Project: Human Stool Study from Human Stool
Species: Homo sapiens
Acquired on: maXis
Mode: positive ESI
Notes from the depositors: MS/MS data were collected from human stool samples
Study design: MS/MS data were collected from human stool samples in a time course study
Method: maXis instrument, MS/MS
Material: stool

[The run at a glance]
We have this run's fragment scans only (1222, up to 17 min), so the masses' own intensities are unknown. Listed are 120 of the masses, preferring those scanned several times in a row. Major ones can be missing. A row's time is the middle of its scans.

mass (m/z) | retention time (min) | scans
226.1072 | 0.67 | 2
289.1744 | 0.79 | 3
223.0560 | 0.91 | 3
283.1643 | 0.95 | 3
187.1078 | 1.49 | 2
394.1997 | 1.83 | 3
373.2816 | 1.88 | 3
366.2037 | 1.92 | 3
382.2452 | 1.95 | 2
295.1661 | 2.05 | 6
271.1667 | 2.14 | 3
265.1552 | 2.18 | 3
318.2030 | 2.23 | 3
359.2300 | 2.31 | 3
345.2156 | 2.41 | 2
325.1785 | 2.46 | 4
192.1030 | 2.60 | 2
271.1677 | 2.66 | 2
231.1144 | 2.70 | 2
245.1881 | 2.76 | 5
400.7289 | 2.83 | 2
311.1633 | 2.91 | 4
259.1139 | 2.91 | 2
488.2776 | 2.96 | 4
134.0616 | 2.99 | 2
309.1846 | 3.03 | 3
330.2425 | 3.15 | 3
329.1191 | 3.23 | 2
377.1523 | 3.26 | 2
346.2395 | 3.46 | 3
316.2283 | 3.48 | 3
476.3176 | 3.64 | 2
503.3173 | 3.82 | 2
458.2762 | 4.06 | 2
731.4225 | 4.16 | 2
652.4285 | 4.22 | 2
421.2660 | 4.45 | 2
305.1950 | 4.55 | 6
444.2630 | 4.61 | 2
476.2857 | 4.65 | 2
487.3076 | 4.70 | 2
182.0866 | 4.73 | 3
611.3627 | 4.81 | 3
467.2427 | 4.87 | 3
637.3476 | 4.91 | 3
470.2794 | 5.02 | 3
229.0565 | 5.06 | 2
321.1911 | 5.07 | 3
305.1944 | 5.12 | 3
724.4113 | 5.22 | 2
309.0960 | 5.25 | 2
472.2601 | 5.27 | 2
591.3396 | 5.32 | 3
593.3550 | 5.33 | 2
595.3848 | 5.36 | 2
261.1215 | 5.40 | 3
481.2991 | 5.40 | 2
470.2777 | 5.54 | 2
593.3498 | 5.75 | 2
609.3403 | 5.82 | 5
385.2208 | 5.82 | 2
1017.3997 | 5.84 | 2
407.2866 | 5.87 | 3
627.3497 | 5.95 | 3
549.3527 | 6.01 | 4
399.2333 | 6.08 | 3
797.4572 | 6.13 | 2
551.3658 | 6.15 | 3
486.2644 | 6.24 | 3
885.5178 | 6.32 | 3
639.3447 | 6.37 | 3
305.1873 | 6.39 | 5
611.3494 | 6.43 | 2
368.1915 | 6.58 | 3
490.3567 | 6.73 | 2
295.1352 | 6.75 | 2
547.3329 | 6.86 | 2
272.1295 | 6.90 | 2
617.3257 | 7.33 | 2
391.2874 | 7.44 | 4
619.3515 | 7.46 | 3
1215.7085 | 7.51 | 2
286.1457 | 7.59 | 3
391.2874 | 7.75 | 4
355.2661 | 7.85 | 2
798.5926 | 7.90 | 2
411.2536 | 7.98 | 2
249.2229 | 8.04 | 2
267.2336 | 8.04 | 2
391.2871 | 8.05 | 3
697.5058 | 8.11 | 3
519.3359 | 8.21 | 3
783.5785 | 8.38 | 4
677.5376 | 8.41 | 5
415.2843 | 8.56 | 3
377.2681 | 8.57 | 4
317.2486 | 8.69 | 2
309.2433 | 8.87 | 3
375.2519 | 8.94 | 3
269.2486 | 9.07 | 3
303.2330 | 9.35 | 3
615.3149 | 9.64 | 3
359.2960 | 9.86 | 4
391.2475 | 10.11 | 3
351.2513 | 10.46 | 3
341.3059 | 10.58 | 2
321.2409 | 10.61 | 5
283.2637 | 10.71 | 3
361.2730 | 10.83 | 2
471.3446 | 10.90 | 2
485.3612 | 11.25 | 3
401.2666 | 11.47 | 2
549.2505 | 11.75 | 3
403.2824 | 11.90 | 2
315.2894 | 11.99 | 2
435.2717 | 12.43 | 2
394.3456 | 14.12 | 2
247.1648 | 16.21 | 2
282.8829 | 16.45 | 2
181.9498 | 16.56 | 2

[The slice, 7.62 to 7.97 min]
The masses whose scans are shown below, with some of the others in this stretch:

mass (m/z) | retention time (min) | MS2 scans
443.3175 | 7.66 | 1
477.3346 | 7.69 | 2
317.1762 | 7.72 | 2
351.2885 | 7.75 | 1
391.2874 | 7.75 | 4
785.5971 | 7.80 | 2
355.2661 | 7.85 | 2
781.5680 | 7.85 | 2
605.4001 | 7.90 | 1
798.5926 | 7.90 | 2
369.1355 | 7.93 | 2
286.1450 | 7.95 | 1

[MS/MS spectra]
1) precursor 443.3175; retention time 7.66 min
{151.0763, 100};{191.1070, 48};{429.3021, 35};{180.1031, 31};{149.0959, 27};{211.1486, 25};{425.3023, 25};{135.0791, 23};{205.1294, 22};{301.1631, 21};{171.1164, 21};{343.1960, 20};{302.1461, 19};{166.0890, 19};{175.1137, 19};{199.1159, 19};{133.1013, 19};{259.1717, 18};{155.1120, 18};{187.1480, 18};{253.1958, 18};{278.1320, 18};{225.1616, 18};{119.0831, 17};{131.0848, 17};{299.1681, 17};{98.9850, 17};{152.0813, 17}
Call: Ion formula probably C28H43O4+.

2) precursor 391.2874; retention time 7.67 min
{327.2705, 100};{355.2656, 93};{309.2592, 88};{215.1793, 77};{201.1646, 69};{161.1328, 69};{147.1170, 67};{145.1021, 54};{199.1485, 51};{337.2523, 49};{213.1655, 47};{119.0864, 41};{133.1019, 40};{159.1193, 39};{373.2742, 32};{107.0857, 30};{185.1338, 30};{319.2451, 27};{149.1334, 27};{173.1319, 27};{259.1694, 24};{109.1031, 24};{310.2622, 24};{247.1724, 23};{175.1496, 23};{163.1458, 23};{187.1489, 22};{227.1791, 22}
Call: C24H38O4, seen as [M+H]+. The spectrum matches 12-Ketolithocholic acid, CC(CCC(=O)O)C1CCC2C3CCC4CC(O)CCC4(C)C3CC(=O)C12C (MSI level 2). A positional isomer or stereoisomer could give the same spectrum.
Assigned peaks:
  373.2742 C24H37O3+
  355.2656 C24H35O2+
  337.2523 C24H33O+
  327.2705 C23H35O+
  309.2592 C23H33+
  259.1694 C17H23O2+
  227.1791 C17H23+
  215.1793 C16H23+
  213.1655 C16H21+
  201.1646 C15H21+
  199.1485 C15H19+
  187.1489 C14H19+
  185.1338 C14H17+
  175.1496 C13H19+
  173.1319 C13H17+
  161.1328 C12H17+
  149.1334 C11H17+
  147.1170 C11H15+
  145.1021 C11H13+
  133.1019 C10H13+
  119.0864 C9H11+
  107.0857 C8H11+

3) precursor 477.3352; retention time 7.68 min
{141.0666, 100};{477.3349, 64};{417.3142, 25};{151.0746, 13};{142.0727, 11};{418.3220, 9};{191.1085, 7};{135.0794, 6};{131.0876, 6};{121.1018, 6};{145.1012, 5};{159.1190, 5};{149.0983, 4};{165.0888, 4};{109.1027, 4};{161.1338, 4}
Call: Ion formula probably C27H45N2O5+.
Possible structures for C27H44N2O5 [M+H]+ (probability):
  CCC1C(O)C2C(CCC3(C)C2CC(O)C3C(C)CCc2noc(=O)[nH]2)C2(C)CCC(O)CC12 (0.14)
  other (0.86)
Assigned peaks:
  477.3349 C27H45N2O5+ precursor
  417.3142 C25H41N2O3+
  161.1338 C12H17+
  151.0746 C9H11O2+
  145.1012 C11H13+
  141.0666 C6H9N2O2+
  135.0794 C9H11O+
  121.1018 C9H13+

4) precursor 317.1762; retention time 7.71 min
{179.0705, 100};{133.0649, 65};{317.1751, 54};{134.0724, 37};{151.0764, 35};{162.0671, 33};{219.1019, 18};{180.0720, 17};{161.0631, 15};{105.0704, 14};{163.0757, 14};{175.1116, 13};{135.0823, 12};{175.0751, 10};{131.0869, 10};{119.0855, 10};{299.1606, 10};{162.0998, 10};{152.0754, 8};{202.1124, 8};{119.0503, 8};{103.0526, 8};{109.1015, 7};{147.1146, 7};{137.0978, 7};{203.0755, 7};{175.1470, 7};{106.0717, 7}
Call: C19H25O4+; most likely C19H24O4 as [M+H]+. No structure assigned.
Assigned peaks:
  317.1751 C19H25O4+ precursor
  219.1019 C13H15O3+
  179.0705 C10H11O3+
  175.1470 C13H19+
  175.1116 C12H15O+
  175.0751 C11H11O2+
  163.0757 C10H11O2+
  162.0671 C10H10O2+•
  151.0764 C9H11O2+
  134.0724 C9H10O+•
  133.0649 C9H9O+
  119.0855 C9H11+
  119.0503 C8H7O+
  109.1015 C8H13+
  105.0704 C8H9+

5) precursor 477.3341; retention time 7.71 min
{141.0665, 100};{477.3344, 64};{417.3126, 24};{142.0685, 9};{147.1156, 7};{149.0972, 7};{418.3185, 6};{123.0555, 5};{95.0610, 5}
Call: Ion formula probably C27H45N2O5+. This scan alone may not settle the call.
Assigned peaks:
  477.3344 C27H45N2O5+ precursor
  417.3126 C25H41N2O3+
  149.0972 C10H13O+
  141.0665 C6H9N2O2+
  123.0555 C6H7N2O+
  95.0610 C5H7N2+

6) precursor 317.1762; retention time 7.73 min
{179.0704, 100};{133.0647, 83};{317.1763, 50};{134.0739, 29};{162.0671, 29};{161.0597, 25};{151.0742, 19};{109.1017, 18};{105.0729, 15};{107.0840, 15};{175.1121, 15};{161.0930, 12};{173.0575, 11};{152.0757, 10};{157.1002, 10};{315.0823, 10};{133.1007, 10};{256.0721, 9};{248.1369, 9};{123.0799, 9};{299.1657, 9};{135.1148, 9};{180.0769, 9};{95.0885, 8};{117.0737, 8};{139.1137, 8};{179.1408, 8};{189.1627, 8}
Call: Composition C19H25O4+; not identified further.
Assigned peaks:
  317.1763 C19H25O4+ precursor
  299.1657 C19H23O3+
  189.1627 C14H21+
  179.0704 C10H11O3+
  175.1121 C12H15O+
  162.0671 C10H10O2+•
  161.0597 C10H9O2+
  157.1002 C12H13+
  134.0739 C9H10O+•
  133.1007 C10H13+
  133.0647 C9H9O+
  123.0799 C8H11O+
  109.1017 C8H13+

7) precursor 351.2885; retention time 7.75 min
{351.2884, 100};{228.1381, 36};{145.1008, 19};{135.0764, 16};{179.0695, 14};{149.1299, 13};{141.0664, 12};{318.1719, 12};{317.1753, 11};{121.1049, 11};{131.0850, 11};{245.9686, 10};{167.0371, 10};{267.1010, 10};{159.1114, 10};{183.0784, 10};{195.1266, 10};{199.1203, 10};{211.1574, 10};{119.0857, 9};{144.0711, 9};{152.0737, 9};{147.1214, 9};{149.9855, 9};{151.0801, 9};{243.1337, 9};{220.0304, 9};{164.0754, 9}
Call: Low-mass fragments fit 145.1008 C11H13+, 119.0857 C9H11+. No formula scored well. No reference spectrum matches.

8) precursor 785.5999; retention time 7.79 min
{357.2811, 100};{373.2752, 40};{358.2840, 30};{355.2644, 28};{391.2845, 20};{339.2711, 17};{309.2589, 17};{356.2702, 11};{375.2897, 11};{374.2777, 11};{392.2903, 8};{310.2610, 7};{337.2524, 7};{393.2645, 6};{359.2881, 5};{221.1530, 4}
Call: Composition C48H81O8+; not identified further.
Assigned peaks:
  393.2645 C23H37O5+
  391.2845 C24H39O4+
  375.2897 C24H39O3+
  373.2752 C24H37O3+
  357.2811 C24H37O2+
  355.2644 C24H35O2+
  339.2711 C24H35O+
  337.2524 C24H33O+
  309.2589 C23H33+
  221.1530 C14H21O2+

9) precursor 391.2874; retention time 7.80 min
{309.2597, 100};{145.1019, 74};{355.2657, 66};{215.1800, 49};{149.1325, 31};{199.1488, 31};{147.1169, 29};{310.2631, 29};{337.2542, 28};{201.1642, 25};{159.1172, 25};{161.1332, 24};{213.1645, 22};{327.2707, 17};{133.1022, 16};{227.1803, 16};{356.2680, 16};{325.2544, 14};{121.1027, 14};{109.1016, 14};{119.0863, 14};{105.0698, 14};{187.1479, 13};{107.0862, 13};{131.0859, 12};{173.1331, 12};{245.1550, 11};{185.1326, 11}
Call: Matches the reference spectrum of 12-Ketolithocholic acid. Formula C24H38O4, ion [M+H]+, structure CC(CCC(=O)O)C1CCC2C3CCC4CC(O)CCC4(C)C3CC(=O)C12C.
Assigned peaks:
  355.2657 C24H35O2+
  337.2542 C24H33O+
  327.2707 C23H35O+
  309.2597 C23H33+
  245.1550 C16H21O2+
  227.1803 C17H23+
  215.1800 C16H23+
  213.1645 C16H21+
  201.1642 C15H21+
  199.1488 C15H19+
  187.1479 C14H19+
  185.1326 C14H17+
  173.1331 C13H17+
  161.1332 C12H17+
  159.1172 C12H15+
  149.1325 C11H17+
  147.1169 C11H15+
  145.1019 C11H13+
  133.1022 C10H13+
  131.0859 C10H11+
  119.0863 C9H11+
  109.1016 C8H13+
  107.0862 C8H11+
  105.0698 C8H9+

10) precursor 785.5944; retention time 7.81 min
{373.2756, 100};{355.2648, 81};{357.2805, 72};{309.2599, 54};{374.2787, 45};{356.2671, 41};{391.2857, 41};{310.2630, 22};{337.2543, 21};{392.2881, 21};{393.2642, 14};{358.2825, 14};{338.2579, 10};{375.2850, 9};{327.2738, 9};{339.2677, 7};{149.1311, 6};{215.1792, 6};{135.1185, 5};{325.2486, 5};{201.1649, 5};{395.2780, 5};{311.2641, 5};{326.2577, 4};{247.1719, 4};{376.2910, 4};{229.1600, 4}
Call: Ion formula probably C48H81O8+.
Assigned peaks:
  395.2780 C23H39O5+
  393.2642 C23H37O5+
  391.2857 C24H39O4+
  373.2756 C24H37O3+
  357.2805 C24H37O2+
  355.2648 C24H35O2+
  339.2677 C24H35O+
  337.2543 C24H33O+
  309.2599 C23H33+
  229.1600 C16H21O+
  215.1792 C16H23+
  201.1649 C15H21+

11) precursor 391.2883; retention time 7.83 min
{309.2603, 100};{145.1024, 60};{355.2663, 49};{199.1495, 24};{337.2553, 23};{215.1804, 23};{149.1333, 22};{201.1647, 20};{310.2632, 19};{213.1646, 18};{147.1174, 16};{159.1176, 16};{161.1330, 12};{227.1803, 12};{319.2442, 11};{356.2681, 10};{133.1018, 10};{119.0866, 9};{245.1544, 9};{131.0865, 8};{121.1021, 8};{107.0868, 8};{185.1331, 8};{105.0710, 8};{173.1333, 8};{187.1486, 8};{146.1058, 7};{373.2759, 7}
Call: Composition C24H39O4+; not identified further. Possibly formed in the source.
Assigned peaks:
  373.2759 C24H37O3+
  337.2553 C24H33O+
  319.2442 C24H31+
  245.1544 C16H21O2+
  227.1803 C17H23+
  215.1804 C16H23+
  213.1646 C16H21+
  201.1647 C15H21+
  199.1495 C15H19+
  187.1486 C14H19+
  185.1331 C14H17+
  173.1333 C13H17+
  161.1330 C12H17+
  159.1176 C12H15+
  149.1333 C11H17+
  147.1174 C11H15+
  145.1024 C11H13+
  133.1018 C10H13+
  131.0865 C10H11+
  121.1021 C9H13+
  119.0866 C9H11+
  105.0710 C8H9+

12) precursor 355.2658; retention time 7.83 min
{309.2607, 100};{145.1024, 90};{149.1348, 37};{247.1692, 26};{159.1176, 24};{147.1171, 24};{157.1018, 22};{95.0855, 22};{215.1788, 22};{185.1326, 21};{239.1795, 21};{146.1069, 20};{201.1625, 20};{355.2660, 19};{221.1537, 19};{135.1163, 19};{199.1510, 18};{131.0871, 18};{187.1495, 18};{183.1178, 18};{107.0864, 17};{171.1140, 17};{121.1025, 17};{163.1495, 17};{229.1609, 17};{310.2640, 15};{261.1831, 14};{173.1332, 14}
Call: Composition C24H35O2+; not identified further. Possibly formed in the source.
Assigned peaks:
  355.2660 C24H35O2+ precursor
  261.1831 C17H25O2+
  247.1692 C16H23O2+
  239.1795 C18H23+
  221.1537 C14H21O2+
  215.1788 C16H23+
  201.1625 C15H21+
  187.1495 C14H19+
  185.1326 C14H17+
  183.1178 C14H15+
  173.1332 C13H17+
  163.1495 C12H19+
  159.1176 C12H15+
  157.1018 C12H13+
  147.1171 C11H15+
  145.1024 C11H13+
  135.1163 C10H15+
  121.1025 C9H13+
  107.0864 C8H11+
  95.0855 C7H11+

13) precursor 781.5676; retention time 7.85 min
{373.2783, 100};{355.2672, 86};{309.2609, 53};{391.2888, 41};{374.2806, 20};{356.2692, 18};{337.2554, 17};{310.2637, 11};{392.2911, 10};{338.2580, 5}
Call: Ion formula probably C48H77O8+. This ion alone may not settle the call. Some main peaks are unassigned, so the spectrum may be mixed.

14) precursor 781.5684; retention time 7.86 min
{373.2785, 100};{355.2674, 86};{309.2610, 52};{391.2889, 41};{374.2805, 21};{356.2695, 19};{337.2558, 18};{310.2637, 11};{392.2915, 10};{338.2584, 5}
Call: Ion formula probably C48H77O8+. This ion alone may not settle the call. Some main peaks are unassigned, so the spectrum may be mixed.

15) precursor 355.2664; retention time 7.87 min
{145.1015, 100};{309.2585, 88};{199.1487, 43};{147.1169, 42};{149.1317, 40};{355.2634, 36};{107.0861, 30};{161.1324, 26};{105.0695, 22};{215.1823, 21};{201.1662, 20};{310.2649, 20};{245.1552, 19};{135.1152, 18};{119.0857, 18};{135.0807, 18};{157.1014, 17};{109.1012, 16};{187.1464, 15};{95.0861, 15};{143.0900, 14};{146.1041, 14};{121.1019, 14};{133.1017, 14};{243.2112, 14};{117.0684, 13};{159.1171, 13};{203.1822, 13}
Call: Composition C24H35O2+; not identified further. Possibly formed in the source.
Assigned peaks:
  355.2634 C24H35O2+ precursor
  309.2585 C23H33+
  245.1552 C16H21O2+
  243.2112 C18H27+
  199.1487 C15H19+
  161.1324 C12H17+
  159.1171 C12H15+
  157.1014 C12H13+
  149.1317 C11H17+
  147.1169 C11H15+
  145.1015 C11H13+
  135.0807 C9H11O+
  133.1017 C10H13+
  121.1019 C9H13+
  119.0857 C9H11+
  109.1012 C8H13+
  107.0861 C8H11+
  105.0695 C8H9+
  95.0861 C7H11+

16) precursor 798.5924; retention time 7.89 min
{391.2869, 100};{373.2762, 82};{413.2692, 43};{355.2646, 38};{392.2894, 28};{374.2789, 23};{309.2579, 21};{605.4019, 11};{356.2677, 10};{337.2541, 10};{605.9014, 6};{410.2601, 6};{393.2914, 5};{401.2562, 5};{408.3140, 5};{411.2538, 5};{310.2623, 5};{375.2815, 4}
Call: [2M+NH4]+ of C24H38O4; a weak lead is 12-Ketolithocholic acid, CC(CCC(=O)O)C1CCC2C3CCC4CC(O)CCC4(C)C3CC(=O)C12C or something close to it. This ion alone may not settle the call.
Assigned peaks:
  605.4019 C35H57O8+
  413.2692 C26H37O4+
  411.2538 C26H35O4+
  408.3140 C24H42NO4+
  355.2646 C24H35O2+
  337.2541 C24H33O+
  309.2579 C23H33+

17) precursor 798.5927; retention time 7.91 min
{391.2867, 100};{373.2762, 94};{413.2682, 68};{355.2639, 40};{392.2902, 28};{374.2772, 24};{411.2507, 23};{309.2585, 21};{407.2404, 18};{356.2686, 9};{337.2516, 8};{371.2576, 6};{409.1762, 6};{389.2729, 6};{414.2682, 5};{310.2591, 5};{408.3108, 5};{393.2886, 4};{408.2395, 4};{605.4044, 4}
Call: Ion formula probably C48H80NO8+. This ion alone may not settle the call.
Assigned peaks:
  605.4044 C35H57O8+
  413.2682 C26H37O4+
  411.2507 C26H35O4+
  408.3108 C24H42NO4+
  408.2395 C22H34NO6+
  407.2404 C23H35O6+
  371.2576 C24H35O3+
  355.2639 C24H35O2+
  337.2516 C24H33O+
  309.2585 C23H33+

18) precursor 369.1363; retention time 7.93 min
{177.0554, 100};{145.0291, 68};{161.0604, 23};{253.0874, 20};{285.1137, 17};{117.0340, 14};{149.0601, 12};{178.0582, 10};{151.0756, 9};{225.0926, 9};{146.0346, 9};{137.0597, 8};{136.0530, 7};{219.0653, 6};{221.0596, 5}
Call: Neutral formula C21H20O6 ([M+H]+); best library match curcumin, SMILES C(=O)(C=Cc1ccc(O)c(OC)c1)CC(=O)C=Cc1ccc(O)c(OC)c1. The isomer COc1cc(C=CC(=O)C=C(O)C=Cc2ccc(O)c(OC)c2)ccc1O fits about as well.
Assigned peaks:
  285.1137 C17H17O4+
  253.0874 C16H13O3+
  225.0926 C15H13O2+
  221.0596 C15H9O2+
  219.0653 C12H11O4+
  177.0554 C10H9O3+
  161.0604 C10H9O2+
  151.0756 C9H11O2+
  149.0601 C9H9O2+
  145.0291 C9H5O2+
  137.0597 C8H9O2+
  117.0340 C8H5O+

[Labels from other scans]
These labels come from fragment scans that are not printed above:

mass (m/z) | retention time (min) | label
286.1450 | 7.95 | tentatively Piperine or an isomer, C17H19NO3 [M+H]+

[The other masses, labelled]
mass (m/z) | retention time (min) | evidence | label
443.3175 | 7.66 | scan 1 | tentatively C28H43O4+
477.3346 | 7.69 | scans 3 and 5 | tentatively C27H45N2O5+
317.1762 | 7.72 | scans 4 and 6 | probably C19H24O4 [M+H]+
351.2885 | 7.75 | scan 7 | unknown
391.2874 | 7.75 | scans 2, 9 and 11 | putatively 12-Ketolithocholic acid, C24H38O4 [M+H]+
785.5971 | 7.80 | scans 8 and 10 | C48H81O8+
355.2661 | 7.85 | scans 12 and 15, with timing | probably [M+H-2H2O]+ of the molecule that gives 798.5926 (tentatively 12-Ketolithocholic acid or an isomer)
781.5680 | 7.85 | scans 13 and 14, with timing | probably [2M+H]+ of the molecule that gives 798.5926 (tentatively 12-Ketolithocholic acid or an isomer)
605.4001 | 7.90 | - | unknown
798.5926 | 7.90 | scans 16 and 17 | tentatively 12-Ketolithocholic acid or an isomer, C24H38O4 [2M+NH4]+
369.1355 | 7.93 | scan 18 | putatively curcumin or an isomer, C21H20O6 [M+H]+

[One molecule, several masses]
- At 7.90 min, 3 masses probably come from one molecule, tentatively 12-Ketolithocholic acid or an isomer (C24H38O4): 798.5926 [2M+NH4]+, 355.2661 [M+H-2H2O]+ and 781.5680 [2M+H]+.